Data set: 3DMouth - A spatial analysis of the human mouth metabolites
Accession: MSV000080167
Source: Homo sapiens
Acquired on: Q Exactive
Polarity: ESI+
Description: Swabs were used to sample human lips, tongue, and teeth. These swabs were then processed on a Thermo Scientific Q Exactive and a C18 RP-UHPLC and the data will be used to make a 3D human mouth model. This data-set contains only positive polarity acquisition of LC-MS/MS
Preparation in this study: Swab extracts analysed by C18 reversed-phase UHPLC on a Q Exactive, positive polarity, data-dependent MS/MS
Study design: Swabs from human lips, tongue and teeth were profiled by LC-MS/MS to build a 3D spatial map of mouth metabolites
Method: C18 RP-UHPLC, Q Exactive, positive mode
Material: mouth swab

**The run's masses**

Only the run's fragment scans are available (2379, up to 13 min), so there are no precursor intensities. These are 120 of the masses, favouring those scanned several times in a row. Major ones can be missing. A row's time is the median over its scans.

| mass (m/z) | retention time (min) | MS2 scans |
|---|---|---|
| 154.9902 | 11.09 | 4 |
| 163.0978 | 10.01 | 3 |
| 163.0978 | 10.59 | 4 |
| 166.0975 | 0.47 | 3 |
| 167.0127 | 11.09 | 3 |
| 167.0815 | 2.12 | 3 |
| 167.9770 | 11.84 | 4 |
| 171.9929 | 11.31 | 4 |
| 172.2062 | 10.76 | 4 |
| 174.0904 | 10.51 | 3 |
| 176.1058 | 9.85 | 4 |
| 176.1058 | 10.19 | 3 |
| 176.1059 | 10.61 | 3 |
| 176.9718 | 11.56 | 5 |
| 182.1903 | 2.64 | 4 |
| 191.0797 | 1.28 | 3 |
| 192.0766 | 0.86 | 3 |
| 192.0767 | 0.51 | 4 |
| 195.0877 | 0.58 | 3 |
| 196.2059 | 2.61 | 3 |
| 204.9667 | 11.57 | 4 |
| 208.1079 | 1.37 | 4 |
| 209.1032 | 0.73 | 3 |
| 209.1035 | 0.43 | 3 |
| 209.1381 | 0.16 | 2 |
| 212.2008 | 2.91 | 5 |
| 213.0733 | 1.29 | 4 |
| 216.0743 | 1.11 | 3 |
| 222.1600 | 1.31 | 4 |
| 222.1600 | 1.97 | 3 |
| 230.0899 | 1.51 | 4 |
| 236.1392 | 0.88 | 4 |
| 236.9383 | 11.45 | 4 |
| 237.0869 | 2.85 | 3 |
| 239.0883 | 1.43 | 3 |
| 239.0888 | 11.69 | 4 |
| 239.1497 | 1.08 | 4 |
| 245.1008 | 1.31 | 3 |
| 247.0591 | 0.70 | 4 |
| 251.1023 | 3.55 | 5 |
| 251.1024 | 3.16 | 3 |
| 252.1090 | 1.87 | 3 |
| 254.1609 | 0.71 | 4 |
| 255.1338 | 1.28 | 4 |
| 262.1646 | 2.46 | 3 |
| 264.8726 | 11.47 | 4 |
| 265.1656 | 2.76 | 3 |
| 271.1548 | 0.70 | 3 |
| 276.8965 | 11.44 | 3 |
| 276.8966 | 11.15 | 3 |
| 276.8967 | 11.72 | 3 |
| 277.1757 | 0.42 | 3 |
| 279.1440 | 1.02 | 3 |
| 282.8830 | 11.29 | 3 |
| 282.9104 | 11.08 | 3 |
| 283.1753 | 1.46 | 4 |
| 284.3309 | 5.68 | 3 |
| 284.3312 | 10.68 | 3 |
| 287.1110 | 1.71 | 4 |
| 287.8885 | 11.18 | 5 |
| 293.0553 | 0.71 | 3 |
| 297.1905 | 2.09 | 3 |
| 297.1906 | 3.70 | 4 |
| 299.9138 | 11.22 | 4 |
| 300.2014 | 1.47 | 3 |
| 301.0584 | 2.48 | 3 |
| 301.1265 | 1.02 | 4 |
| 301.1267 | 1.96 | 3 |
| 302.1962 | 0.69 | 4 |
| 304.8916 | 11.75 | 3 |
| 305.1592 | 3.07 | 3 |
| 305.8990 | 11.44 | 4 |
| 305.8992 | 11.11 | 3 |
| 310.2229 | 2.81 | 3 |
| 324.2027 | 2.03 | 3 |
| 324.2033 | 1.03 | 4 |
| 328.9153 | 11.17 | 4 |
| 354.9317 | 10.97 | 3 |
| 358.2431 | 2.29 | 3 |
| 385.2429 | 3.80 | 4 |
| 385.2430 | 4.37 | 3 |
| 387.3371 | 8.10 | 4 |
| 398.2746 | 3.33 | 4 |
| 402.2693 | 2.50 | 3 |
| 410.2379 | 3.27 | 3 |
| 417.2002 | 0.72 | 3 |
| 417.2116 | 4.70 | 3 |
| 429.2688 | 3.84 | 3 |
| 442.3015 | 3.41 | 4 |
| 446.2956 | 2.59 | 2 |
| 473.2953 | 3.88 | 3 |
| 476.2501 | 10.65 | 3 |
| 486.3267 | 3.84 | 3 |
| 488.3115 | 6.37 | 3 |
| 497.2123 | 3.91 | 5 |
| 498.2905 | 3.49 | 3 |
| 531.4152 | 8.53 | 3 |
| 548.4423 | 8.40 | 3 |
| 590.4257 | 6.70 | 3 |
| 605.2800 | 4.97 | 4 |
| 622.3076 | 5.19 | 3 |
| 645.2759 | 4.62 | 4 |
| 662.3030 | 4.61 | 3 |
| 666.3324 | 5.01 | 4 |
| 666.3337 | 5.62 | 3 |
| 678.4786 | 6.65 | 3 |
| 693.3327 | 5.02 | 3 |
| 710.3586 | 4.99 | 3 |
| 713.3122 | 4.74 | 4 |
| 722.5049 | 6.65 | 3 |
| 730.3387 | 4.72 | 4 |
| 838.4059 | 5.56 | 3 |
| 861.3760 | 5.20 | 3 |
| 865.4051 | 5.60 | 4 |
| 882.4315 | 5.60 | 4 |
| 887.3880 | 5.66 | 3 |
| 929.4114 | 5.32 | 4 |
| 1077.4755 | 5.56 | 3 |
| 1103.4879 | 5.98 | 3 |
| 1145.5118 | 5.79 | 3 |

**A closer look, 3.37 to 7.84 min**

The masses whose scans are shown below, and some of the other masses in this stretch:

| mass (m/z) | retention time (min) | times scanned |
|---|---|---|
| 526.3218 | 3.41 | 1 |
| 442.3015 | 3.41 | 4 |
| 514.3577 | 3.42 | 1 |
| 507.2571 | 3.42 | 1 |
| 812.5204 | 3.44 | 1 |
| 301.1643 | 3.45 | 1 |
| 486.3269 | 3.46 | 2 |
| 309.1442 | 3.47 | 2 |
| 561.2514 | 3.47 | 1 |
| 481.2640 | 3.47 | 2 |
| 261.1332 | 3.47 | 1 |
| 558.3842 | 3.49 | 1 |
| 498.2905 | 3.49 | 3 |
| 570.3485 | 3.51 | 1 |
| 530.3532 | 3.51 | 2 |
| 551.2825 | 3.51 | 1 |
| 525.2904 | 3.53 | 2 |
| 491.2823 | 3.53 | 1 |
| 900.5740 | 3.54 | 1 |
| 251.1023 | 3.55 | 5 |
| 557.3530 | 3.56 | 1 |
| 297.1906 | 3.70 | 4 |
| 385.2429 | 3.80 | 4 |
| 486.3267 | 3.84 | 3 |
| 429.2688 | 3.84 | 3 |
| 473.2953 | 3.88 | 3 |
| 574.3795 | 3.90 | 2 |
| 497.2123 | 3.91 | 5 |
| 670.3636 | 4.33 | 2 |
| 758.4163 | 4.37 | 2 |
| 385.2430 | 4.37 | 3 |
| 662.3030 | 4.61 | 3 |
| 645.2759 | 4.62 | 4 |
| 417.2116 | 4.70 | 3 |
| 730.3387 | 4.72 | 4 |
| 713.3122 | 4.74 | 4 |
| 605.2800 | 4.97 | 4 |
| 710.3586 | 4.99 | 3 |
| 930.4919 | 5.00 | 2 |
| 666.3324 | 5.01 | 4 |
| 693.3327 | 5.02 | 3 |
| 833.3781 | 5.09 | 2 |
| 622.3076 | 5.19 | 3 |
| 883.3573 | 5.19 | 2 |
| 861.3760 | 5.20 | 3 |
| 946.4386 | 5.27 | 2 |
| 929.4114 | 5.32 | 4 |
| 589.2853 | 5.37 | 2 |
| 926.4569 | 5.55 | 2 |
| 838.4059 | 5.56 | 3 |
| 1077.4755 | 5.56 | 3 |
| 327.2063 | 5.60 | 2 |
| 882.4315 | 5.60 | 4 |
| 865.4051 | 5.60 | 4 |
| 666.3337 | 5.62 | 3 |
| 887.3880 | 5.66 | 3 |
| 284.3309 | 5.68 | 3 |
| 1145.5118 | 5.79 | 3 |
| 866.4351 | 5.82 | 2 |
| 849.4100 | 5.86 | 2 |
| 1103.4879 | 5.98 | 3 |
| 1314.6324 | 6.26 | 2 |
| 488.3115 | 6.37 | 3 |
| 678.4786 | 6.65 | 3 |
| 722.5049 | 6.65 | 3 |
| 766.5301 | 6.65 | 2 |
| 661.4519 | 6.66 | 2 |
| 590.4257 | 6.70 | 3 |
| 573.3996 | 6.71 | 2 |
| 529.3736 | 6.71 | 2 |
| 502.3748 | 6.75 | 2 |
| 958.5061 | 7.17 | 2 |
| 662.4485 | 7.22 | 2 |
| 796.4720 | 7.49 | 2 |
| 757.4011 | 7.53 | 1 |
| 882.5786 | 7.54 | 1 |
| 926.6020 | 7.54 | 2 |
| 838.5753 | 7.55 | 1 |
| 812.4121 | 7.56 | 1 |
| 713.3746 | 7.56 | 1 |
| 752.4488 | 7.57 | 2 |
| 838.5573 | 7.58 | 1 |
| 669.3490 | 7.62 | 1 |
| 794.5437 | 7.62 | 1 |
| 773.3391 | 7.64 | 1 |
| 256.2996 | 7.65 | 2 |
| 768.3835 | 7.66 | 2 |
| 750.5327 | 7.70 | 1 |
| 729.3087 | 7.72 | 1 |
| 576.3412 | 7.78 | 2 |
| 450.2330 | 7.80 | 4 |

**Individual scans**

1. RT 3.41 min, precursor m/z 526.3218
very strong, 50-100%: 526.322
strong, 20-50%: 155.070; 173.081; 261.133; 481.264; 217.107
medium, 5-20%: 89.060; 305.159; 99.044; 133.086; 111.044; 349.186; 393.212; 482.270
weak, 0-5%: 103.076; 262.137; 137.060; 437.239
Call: Ion formula probably C24H48NO11+.
Peak formulas, by exact mass:
89.060 C4H9O2+
99.044 C5H7O2+
103.076 C5H11O2+
111.044 C6H7O2+
137.060 C8H9O2+
173.081 C8H13O4+
217.107 C10H17O5+
261.133 C12H21O6+
305.159 C14H25O7+
349.186 C16H29O8+
393.212 C18H33O9+
437.239 C20H37O10+ loss of C4H11NO
481.264 C22H41O11+ loss of C2H7N
526.322 C24H48NO11+ (precursor)

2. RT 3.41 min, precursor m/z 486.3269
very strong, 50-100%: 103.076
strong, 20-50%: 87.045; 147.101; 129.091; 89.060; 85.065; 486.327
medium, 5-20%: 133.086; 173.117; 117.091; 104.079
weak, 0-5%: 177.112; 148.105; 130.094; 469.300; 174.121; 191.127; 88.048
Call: [M+NH4]+ of C22H44O10; best candidate, uncertain: C=CCOCCOCCOCCOCCOCCOCCOCCOCCOCCOC. Class: Organooxygen compounds.
Chance of each structure for C22H44O10 [M+NH4]+:
C=CCOCCOCCOCCOCCOCCOCCOCCOCCOCCOC: 0.61
something else: 0.39
Peak formulas, by exact mass:
85.065 C5H9O+
87.045 C4H7O2+
89.060 C4H9O2+
103.076 C5H11O2+
117.091 C6H13O2+
129.091 C7H13O2+
147.101 C7H15O3+
173.117 C9H17O3+
177.112 C8H17O4+
486.327 C22H48NO10+ (precursor)

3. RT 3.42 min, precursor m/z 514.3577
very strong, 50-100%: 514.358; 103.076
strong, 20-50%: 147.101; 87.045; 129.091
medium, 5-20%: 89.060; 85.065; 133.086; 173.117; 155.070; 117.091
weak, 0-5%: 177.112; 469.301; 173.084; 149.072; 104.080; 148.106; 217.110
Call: Fragments with one fitting formula: 89.060 C4H9O2+, 87.045 C4H7O2+.

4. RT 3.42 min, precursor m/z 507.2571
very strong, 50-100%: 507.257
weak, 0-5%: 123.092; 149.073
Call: Appears at about the same time as scan 2, and the two masses fit one molecule, C22H44O10, as [M+NH4]+ there and [M+K]+ here. The ion is then C22H44KO10+.

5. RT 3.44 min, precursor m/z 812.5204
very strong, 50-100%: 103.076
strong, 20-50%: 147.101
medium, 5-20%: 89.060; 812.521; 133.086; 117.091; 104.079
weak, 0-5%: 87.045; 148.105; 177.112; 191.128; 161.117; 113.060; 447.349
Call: [M+NH4]+ of C36H74O18; best candidate, uncertain: COCCOCCOCCOCCOCCOCCOCCOCCOCCOCCOCCOCCOCCOCCOCCOCCOCCOC.
Chance of each structure for C36H74O18 [M+NH4]+:
COCCOCCOCCOCCOCCOCCOCCOCCOCCOCCOCCOCCOCCOCCOCCOCCOCCOC: 0.58
COCCOCCOCCOCCOCCOCC(COCCOCCOCCOCCOCCOC)OCCOCCOCCOCCOCCOC: 0.05
something else: 0.37
Peak formulas, by exact mass:
89.060 C4H9O2+
103.076 C5H11O2+
117.091 C6H13O2+
147.101 C7H15O3+
812.521 C36H78NO18+ (precursor)

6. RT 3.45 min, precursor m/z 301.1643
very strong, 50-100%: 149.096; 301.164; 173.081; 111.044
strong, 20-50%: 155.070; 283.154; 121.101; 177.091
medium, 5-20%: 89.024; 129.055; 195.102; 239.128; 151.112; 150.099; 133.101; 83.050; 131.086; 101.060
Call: Ion formula probably C15H25O6+.
Peak formulas, by exact mass:
83.050 C5H7O+
89.024 C3H5O3+
101.060 C5H9O2+
111.044 C6H7O2+
121.101 C9H13+
129.055 C6H9O3+
131.086 C10H11+
149.096 C10H13O+
151.112 C10H15O+
173.081 C8H13O4+
195.102 C11H15O3+
239.128 C13H19O4+ loss of C2H6O2
283.154 C15H23O5+ loss of H2O
301.164 C15H25O6+ (precursor)

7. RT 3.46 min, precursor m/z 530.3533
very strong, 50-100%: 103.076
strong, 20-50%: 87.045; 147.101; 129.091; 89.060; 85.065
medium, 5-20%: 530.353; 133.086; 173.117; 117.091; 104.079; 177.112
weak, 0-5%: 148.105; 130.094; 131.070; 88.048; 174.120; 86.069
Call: [M+NH4]+ of C24H48O11; best candidate, uncertain: C=CCOCCOCCOCCOCCOCCOCCOCCOCCOCCOCCOC.
Chance of each structure for C24H48O11 [M+NH4]+:
C=CCOCCOCCOCCOCCOCCOCCOCCOCCOCCOCCOC: 0.52
C=COCCCOCCOCCOCCOCCOCCOCCOCCOCCOCCOC: 0.03
something else: 0.45
Peak formulas, by exact mass:
85.065 C5H9O+
87.045 C4H7O2+
89.060 C4H9O2+
103.076 C5H11O2+
117.091 C6H13O2+
129.091 C7H13O2+
147.101 C7H15O3+
173.117 C9H17O3+
177.112 C8H17O4+
530.353 C24H52NO11+ (precursor)

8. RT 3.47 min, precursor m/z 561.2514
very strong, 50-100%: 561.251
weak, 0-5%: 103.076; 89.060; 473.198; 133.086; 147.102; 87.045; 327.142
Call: Likely formula C24H42O13 ([M+Na]+, ion C24H42NaO13+). Class: Carboxylic acids and derivatives. This ion alone may not settle the call.
Peak formulas, by exact mass:
87.045 C4H7O2+
89.060 C4H9O2+
103.076 C5H11O2+
147.102 C7H15O3+
561.251 C24H42NaO13+ (precursor)

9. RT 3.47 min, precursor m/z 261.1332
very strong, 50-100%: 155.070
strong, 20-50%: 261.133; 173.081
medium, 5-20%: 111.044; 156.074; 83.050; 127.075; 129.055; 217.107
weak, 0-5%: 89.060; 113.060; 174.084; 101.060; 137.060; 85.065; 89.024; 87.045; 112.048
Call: Ion formula probably C12H21O6+. May be an in-source fragment.
Peak formulas, by exact mass:
83.050 C5H7O+
89.060 C4H9O2+
111.044 C6H7O2+
113.060 C6H9O2+
127.075 C7H11O2+
129.055 C6H9O3+
173.081 C8H13O4+ loss of C4H8O2
217.107 C10H17O5+ loss of C2H4O
261.133 C12H21O6+ (precursor)

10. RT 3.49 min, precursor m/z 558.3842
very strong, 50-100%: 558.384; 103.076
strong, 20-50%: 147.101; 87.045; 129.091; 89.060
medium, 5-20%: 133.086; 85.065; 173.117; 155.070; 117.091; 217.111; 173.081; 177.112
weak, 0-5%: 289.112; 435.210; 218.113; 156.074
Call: Likely formula C26H52O11 ([M+NH4]+, ion C26H56NO11+). This scan alone may not settle the call.
Chance of each structure:
COCCOCCOCCOCCOCCOCCOCCOCCOCCCCC(=O)OC(C)(C)C as [M+NH4]+ (in silico): 0.06
CCCNCCOCCOCCOCCOCCOCCOCCOCCOCCOCCOCCOC as [M+H]+: 0.05
something else: 0.89
Peak formulas, by exact mass:
85.065 C5H9O+
87.045 C4H7O2+
89.060 C4H9O2+
103.076 C5H11O2+
117.091 C6H13O2+
129.091 C7H13O2+
147.101 C7H15O3+
173.081 C8H13O4+
173.117 C9H17O3+
177.112 C8H17O4+
289.112 C9H21O10+
558.384 C26H56NO11+ (precursor)

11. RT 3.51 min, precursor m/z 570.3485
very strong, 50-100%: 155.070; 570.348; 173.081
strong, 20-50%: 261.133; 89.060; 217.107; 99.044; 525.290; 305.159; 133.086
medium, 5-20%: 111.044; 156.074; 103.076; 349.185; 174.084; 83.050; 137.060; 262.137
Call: Losses from the precursor: C2H7N to 525.290. Fragments with one fitting formula: 89.060 C4H9O2+. Tentative formulas, best first: C26H52NO12+, score 0.29.

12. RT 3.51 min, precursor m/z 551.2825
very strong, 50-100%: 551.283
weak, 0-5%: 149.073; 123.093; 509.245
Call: Elutes with scan 7, and together they fit one molecule, C24H48O11, as [M+NH4]+ there and [M+K]+ here. So this ion is probably C24H48KO11+.

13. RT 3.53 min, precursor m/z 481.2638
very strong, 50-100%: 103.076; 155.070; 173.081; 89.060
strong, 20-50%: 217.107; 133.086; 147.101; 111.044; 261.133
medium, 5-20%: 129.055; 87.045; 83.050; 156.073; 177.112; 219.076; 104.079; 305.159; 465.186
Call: Likely formula C22H40O11 ([M+H]+, ion C22H41O11+).
Chance of each structure:
O=C1CCCCC(=O)OCCOCCOCCOCCOCCOCCOCCOCCO1 as [M+H]+ (in silico): 0.09
O=C(CCCCC(=O)OCCOCCOCCOCCO)OCCOCCOCCOCCO as [M+H-H2O]+: 0.04
something else: 0.87
Peak formulas, by exact mass:
83.050 C5H7O+
87.045 C4H7O2+
89.060 C4H9O2+
103.076 C5H11O2+
111.044 C6H7O2+
129.055 C6H9O3+
147.101 C7H15O3+
173.081 C8H13O4+
177.112 C8H17O4+
217.107 C10H17O5+
261.133 C12H21O6+
305.159 C14H25O7+

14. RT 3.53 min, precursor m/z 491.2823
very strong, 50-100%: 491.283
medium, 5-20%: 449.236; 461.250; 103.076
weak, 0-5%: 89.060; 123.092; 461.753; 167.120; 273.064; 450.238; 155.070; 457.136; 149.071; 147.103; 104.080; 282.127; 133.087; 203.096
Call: Elutes with scan 2, and the two masses fit one molecule, C22H44O10, as [M+NH4]+ there and [M+Na]+ here. The ion is then C22H44NaO10+.

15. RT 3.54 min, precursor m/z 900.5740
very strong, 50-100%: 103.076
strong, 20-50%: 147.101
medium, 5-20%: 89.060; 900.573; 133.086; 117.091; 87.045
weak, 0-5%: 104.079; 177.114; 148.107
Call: Likely formula C40H82O20 ([M+NH4]+, ion C40H86NO20+).
Chance of each structure for C40H82O20 [M+NH4]+:
COCCOCCOCCOCCOCCOCCOCCOCCOCCOCCOCCOCCOCCOCCOCCOCCOCCOCCOCCOC (in silico): 0.17
something else: 0.83
Peak formulas, by exact mass:
87.045 C4H7O2+
89.060 C4H9O2+
103.076 C5H11O2+
117.091 C6H13O2+
147.101 C7H15O3+
900.573 C40H86NO20+ (precursor)

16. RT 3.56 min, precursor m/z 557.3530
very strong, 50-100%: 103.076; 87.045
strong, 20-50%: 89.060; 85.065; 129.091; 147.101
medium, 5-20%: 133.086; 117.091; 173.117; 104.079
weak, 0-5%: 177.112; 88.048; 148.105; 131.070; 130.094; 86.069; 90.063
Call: [M+H]+ of C26H52O12; best candidate, uncertain: C=CCOCCOCCOCCOCCOCCOCCOCCOCCOCCOCCOCCOC.
Chance of each structure for C26H52O12 [M+H]+:
C=CCOCCOCCOCCOCCOCCOCCOCCOCCOCCOCCOCCOC: 0.61
COCCOCCOCCOCCOCCOCCOCCOCCOCCOCCOC1CCCCO1: 0.06
C=COCCCOCCOCCOCCOCCOCCOCCOCCOCCOCCOCCOC: 0.03
something else: 0.30
Peak formulas, by exact mass:
85.065 C5H9O+
87.045 C4H7O2+
89.060 C4H9O2+
103.076 C5H11O2+
117.091 C6H13O2+
129.091 C7H13O2+
147.101 C7H15O3+
173.117 C9H17O3+

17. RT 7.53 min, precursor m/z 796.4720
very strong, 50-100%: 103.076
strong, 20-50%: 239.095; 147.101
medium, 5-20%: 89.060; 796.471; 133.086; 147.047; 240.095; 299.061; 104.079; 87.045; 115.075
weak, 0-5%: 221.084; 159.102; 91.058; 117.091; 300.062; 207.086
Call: Fragments with one fitting formula: 89.060 C4H9O2+, 87.045 C4H7O2+.

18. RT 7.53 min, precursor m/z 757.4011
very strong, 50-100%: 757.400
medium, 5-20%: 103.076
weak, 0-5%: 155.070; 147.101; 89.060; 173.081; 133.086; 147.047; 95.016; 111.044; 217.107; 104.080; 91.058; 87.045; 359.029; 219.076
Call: Fragments with one fitting formula: 89.060 C4H9O2+, 87.045 C4H7O2+.

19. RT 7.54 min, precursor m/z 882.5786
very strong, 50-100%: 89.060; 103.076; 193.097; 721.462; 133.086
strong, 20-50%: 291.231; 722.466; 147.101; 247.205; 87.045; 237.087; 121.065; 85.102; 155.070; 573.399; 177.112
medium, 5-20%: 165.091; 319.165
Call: Ion formula probably C44H84NO16+.
Peak formulas, by exact mass:
85.102 C6H13+
87.045 C4H7O2+
89.060 C4H9O2+
103.076 C5H11O2+
121.065 C8H9O+
147.101 C7H15O3+
165.091 C10H13O2+
177.112 C8H17O4+
247.205 C17H27O+
291.231 C19H31O2+
573.399 C31H57O9+
721.462 C33H69O16+
722.466 C36H68NO13+

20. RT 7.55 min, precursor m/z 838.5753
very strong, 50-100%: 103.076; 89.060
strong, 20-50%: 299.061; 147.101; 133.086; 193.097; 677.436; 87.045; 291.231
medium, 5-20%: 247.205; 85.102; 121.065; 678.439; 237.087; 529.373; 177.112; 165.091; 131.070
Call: Fragments with one fitting formula: 89.060 C4H9O2+, 87.045 C4H7O2+, 85.102 C6H13+.

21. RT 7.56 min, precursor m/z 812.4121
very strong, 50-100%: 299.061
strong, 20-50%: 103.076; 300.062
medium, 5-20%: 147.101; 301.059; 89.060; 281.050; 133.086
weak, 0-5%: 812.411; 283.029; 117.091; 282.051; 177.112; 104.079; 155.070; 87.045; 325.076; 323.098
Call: Likely siloxane background ion.

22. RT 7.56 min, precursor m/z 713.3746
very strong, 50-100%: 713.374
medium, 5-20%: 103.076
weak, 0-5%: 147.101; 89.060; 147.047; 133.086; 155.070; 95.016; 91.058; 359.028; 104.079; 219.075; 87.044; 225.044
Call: Fragments with one fitting formula: 89.060 C4H9O2+, 87.044 C4H7O2+.

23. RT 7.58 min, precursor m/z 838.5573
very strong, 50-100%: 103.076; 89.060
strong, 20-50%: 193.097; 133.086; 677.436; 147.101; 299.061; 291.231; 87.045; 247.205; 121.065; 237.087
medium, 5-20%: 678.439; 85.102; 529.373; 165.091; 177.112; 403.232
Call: Ion formula probably C42H80NO15+. This scan alone may not settle the call.
Peak formulas, by exact mass:
85.102 C6H13+
87.045 C4H7O2+
89.060 C4H9O2+
103.076 C5H11O2+
121.065 C8H9O+
147.101 C7H15O3+
165.091 C10H13O2+
177.112 C8H17O4+
247.205 C17H27O+
291.231 C19H31O2+
299.061 C9H15O11+
529.373 C29H53O8+
677.436 C31H65O15+
678.439 C34H64NO12+

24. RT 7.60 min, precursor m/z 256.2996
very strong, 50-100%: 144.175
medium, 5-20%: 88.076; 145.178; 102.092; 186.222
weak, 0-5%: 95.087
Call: Composition C17H38N+; not identified further. This scan alone may not settle the call.
Peak formulas, by exact mass:
144.175 C9H22N+
186.222 C12H28N+ loss of C5H10

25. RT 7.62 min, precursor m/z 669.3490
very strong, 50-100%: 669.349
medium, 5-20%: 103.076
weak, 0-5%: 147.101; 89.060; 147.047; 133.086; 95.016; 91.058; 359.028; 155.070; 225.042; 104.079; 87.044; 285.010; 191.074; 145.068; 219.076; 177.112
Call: Ion formula probably C29H58KO14+.
Chance of each structure for C29H58O14 [M+K]+:
COCCOCCOCCOCCOCCOCCOCCOCCOCCOCCOCCOCC(=O)OC(C)(C)C: 0.07
C=COCCOCCOCCOCCOCCOCCOCCOCCOCCOCCOCCOCCOCCOC: 0.07
COCCOCCOCCOCCOCCOCCOCCOCCOCCOCCOCCOCCOC(=O)C(C)C: 0.03
something else: 0.83
Peak formulas, by exact mass:
87.044 C4H7O2+
89.060 C4H9O2+
103.076 C5H11O2+
147.101 C7H15O3+
225.042 C10H9O6+
669.349 C29H58KO14+ (precursor)

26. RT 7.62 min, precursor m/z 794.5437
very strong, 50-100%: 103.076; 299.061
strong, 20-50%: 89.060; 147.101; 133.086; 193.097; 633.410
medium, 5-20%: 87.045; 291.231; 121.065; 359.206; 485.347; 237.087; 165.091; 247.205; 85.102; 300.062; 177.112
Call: Ion formula probably C40H72N7O9+. The call may need more than this one scan.
Chance of each structure for C40H71N7O9 [M+H]+:
Taxlllaid C, CC(C)CCC(=O)NC1C(=O)NC(C)C(=O)NC(CC(C)C)C(=O)NC(CC(C)C)C(=O)NC(CC(C)C)C(=O)NC(CC(C)C)C(=O)NC(C)C(=O)OC1C: 0.11
something else: 0.89
Peak formulas, by exact mass:
85.102 C6H13+
87.045 C4H7O2+
103.076 C5H11O2+
121.065 C8H9O+
147.101 C7H15O3+
165.091 C10H13O2+
193.097 C10H13N2O2+
247.205 C17H27O+
633.410 C35H57N2O8+

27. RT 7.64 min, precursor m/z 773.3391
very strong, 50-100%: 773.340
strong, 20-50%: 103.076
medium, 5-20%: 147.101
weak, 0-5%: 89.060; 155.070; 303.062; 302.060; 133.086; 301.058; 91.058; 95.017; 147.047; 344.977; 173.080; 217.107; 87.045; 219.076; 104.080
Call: Fragments with one fitting formula: 89.060 C4H9O2+, 87.045 C4H7O2+.

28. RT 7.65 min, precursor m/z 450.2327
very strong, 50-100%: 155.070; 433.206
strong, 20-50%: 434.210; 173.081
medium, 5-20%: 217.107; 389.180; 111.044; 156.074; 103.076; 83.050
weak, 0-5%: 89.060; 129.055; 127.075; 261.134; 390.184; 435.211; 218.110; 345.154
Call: Likely 1,4,7,14,17,20-hexaoxacyclohexacosane-8,13,21,26-tetrone, O=C1CCCCC(=O)OCCOCCOC(=O)CCCCC(=O)OCCOCCO1 (C20H32O10, [M+NH4]+).
Chance of each structure for C20H32O10 [M+NH4]+:
1,4,7,14,17,20-hexaoxacyclohexacosane-8,13,21,26-tetrone, O=C1CCCCC(=O)OCCOCCOC(=O)CCCCC(=O)OCCOCCO1: 0.74
something else: 0.26
Peak formulas, by exact mass:
83.050 C5H7O+
89.060 C4H9O2+
103.076 C5H11O2+
111.044 C6H7O2+
173.081 C8H13O4+
217.107 C10H17O5+
389.180 C18H29O9+ loss of C2H7NO
433.206 C20H33O10+ loss of NH3

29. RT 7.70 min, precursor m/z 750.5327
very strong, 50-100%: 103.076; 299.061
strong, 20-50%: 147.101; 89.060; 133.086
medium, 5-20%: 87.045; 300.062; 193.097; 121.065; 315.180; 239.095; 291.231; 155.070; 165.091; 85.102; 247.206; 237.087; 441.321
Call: Fragments with one fitting formula: 89.060 C4H9O2+, 87.045 C4H7O2+, 85.102 C6H13+.

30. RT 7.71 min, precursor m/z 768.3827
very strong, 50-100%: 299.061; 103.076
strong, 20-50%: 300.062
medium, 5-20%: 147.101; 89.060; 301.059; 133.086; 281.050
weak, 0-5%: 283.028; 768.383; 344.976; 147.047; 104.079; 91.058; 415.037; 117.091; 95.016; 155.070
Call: Likely siloxane background ion.

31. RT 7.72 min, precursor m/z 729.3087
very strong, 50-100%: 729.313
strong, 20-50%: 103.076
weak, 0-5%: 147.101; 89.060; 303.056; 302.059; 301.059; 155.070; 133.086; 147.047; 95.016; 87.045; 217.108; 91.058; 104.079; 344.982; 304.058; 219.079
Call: Fragments with one fitting formula: 89.060 C4H9O2+, 87.045 C4H7O2+.

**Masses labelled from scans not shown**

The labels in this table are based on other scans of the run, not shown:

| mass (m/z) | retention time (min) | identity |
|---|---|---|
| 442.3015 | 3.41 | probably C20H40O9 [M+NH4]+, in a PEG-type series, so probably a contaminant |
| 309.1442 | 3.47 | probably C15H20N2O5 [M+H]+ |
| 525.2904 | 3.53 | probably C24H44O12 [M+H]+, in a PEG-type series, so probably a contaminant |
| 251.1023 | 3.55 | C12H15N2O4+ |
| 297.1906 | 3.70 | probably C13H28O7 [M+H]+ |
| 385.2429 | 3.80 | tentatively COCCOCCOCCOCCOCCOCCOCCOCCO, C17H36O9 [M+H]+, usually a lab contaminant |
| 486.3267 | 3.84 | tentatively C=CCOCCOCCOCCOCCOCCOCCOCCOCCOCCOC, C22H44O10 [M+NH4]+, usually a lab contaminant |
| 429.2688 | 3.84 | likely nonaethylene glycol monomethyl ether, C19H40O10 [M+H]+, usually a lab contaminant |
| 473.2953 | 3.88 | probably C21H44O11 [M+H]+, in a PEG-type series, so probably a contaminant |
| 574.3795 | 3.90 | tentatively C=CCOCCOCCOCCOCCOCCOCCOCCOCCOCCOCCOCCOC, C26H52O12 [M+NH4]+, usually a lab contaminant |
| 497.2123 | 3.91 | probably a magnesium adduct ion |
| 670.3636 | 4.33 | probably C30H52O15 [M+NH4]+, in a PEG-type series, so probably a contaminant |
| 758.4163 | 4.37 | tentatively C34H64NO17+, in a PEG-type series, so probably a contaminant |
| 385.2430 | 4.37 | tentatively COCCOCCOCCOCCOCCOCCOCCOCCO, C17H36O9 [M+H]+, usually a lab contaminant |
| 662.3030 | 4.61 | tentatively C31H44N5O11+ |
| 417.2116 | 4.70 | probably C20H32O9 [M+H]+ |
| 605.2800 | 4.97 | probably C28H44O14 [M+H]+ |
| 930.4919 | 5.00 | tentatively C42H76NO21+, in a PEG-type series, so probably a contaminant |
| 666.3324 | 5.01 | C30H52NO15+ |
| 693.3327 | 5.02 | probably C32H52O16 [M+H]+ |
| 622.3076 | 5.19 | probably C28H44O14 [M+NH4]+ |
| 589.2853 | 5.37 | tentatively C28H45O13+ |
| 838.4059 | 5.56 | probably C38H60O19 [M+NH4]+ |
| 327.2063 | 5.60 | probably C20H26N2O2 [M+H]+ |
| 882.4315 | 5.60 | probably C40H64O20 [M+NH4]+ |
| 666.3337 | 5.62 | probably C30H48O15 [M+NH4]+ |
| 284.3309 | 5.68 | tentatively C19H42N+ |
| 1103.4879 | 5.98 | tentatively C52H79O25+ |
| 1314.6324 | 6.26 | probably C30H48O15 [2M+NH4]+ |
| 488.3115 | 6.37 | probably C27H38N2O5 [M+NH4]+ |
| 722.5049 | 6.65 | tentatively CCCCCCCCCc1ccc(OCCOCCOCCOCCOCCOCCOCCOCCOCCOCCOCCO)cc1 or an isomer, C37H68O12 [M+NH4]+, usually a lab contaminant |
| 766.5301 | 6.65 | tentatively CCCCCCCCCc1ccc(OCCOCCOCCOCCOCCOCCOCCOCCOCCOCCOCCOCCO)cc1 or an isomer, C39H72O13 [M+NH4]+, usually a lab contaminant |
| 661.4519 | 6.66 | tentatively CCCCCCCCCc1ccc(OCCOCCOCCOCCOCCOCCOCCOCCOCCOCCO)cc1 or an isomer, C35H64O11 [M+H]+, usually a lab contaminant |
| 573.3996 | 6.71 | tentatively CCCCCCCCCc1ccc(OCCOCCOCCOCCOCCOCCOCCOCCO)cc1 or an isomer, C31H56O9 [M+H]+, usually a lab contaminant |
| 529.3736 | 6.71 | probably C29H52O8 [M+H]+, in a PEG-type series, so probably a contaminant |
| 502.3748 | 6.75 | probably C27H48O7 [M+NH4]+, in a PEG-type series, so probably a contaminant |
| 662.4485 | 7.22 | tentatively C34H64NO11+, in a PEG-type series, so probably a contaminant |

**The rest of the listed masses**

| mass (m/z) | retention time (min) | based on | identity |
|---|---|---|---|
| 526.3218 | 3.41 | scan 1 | tentatively C24H48NO11+, in a PEG-type series, so probably a contaminant |
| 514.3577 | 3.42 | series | probably a PEG-type polymer or detergent, in a series 44.026 Da apart in neutral mass |
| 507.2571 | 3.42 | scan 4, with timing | probably [M+K]+ of the molecule that gives 486.3269 (tentatively C=CCOCCOCCOCCOCCOCCOCCOCCOCCOCCOC), usually a lab contaminant |
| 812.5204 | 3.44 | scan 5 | tentatively COCCOCCOCCOCCOCCOCCOCCOCCOCCOCCOCCOCCOCCOCCOCCOCCOCCOC, C36H74O18 [M+NH4]+, usually a lab contaminant |
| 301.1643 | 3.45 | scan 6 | tentatively C15H25O6+ |
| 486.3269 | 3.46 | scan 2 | tentatively C=CCOCCOCCOCCOCCOCCOCCOCCOCCOCCOC, C22H44O10 [M+NH4]+, usually a lab contaminant |
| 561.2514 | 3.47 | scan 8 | probably C24H42O13 [M+Na]+, in a PEG-type series, so probably a contaminant |
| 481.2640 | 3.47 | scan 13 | probably C22H40O11 [M+H]+, in a PEG-type series, so probably a contaminant |
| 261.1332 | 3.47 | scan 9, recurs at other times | tentatively C12H21O6+ (perhaps background, or a peak's tail) |
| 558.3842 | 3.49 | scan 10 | probably C26H52O11 [M+NH4]+, in a PEG-type series, so probably a contaminant |
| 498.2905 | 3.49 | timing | probably [M+NH4]+ of the molecule that gives 481.2640 (C22H40O11), in a PEG-type series, so probably a contaminant |
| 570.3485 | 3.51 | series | probably a PEG-type polymer or detergent, in a series 44.026 Da apart in neutral mass |
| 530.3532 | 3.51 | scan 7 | tentatively C=CCOCCOCCOCCOCCOCCOCCOCCOCCOCCOCCOC, C24H48O11 [M+NH4]+, usually a lab contaminant |
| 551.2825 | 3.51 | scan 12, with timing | probably [M+K]+ of the molecule that gives 530.3532 (tentatively C=CCOCCOCCOCCOCCOCCOCCOCCOCCOCCOCCOC), usually a lab contaminant |
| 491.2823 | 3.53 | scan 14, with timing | probably [M+Na]+ of the molecule that gives 486.3269 (tentatively C=CCOCCOCCOCCOCCOCCOCCOCCOCCOCCOC), usually a lab contaminant |
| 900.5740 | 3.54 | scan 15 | probably C40H82O20 [M+NH4]+ |
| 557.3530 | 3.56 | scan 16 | tentatively C=CCOCCOCCOCCOCCOCCOCCOCCOCCOCCOCCOCCOC, C26H52O12 [M+H]+, usually a lab contaminant |
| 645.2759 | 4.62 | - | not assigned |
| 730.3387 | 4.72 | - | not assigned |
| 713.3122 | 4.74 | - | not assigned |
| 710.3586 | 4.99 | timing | probably [M+NH4]+ of the molecule that gives 693.3327 (C32H52O16) |
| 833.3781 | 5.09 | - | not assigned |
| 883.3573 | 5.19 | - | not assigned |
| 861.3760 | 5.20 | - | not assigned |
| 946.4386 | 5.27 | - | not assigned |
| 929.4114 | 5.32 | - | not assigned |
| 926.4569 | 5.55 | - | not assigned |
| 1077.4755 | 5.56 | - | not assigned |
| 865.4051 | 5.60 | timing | probably [M+H]+ of the molecule that gives 882.4315 (C40H64O20) |
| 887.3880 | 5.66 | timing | probably [M+Na]+ of the molecule that gives 882.4315 (C40H64O20) |
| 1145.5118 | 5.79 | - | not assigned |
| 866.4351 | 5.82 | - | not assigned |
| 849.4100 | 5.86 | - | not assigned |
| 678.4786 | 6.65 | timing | probably [M+NH4]+ of the molecule that gives 661.4519 (C35H64O11), usually a lab contaminant |
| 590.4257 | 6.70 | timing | probably [M+NH4]+ of the molecule that gives 573.3996 (tentatively CCCCCCCCCc1ccc(OCCOCCOCCOCCOCCOCCOCCOCCO)cc1 or an isomer), usually a lab contaminant |
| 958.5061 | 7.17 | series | probably a PEG-type polymer or detergent, in a series 44.026 Da apart in neutral mass |
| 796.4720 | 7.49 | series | probably a PEG-type polymer or detergent, in a series 44.026 Da apart in neutral mass |
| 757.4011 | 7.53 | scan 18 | not assigned |
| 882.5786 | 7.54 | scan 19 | tentatively C44H84NO16+, in a PEG-type series, so probably a contaminant |
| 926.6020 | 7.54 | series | probably a PEG-type polymer or detergent, in a series 44.026 Da apart in neutral mass |
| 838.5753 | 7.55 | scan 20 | not assigned |
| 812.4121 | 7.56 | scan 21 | probably a siloxane background ion, in a PEG-type series, so probably a contaminant |
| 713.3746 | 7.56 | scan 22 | not assigned |
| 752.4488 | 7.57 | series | probably a PEG-type polymer or detergent, in a series 44.026 Da apart in neutral mass |
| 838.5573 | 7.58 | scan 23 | tentatively C42H80NO15+, in a PEG-type series, so probably a contaminant |
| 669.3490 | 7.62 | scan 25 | tentatively C29H58KO14+ |
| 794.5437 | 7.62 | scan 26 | tentatively C40H72N7O9+ |
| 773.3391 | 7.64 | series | probably a PEG-type polymer or detergent, in a series 44.026 Da apart in neutral mass |
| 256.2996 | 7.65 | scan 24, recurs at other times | probably C17H38N+ (perhaps background, or a peak's tail) |
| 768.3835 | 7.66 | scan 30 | probably a siloxane background ion, in a PEG-type series, so probably a contaminant |
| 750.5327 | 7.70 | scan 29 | not assigned |
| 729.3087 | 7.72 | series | probably a PEG-type polymer or detergent, in a series 44.026 Da apart in neutral mass |
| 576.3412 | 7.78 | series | probably a PEG-type polymer or detergent, in a series 44.026 Da apart in neutral mass |
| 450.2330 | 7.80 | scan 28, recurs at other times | likely 1,4,7,14,17,20-hexaoxacyclohexacosane-8,13,21,26-tetrone, C20H32O10 [M+NH4]+, usually a lab contaminant (perhaps background, or a peak's tail) |

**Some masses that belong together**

- At 3.46 min, 3 masses probably come from one molecule, tentatively C=CCOCCOCCOCCOCCOCCOCCOCCOCCOCCOC (C22H44O10), usually a lab contaminant: 486.3269 [M+NH4]+, 491.2823 [M+Na]+ and 507.2571 [M+K]+.
- At 3.47 min, 2 masses probably come from one molecule, C22H40O11, in a PEG-type series, so probably a contaminant: 481.2640 [M+H]+ and 498.2905 [M+NH4]+.
- At 3.51 min, 2 masses probably come from one molecule, tentatively C=CCOCCOCCOCCOCCOCCOCCOCCOCCOCCOCCOC (C24H48O11), usually a lab contaminant: 530.3532 [M+NH4]+ and 551.2825 [M+K]+.
- At 5.02 min, 2 masses probably come from one molecule, C32H52O16: 693.3327 [M+H]+ and 710.3586 [M+NH4]+.
- At 5.60 min, 3 masses probably come from one molecule, C40H64O20: 882.4315 [M+NH4]+, 865.4051 [M+H]+ and 887.3880 [M+Na]+.
- At 6.66 min, 2 masses probably come from one molecule, tentatively CCCCCCCCCc1ccc(OCCOCCOCCOCCOCCOCCOCCOCCOCCOCCO)cc1 or an isomer (C35H64O11), usually a lab contaminant: 661.4519 [M+H]+ and 678.4786 [M+NH4]+.
- At 6.71 min, 2 masses probably come from one molecule, tentatively CCCCCCCCCc1ccc(OCCOCCOCCOCCOCCOCCOCCOCCO)cc1 or an isomer (C31H56O9), usually a lab contaminant: 573.3996 [M+H]+ and 590.4257 [M+NH4]+.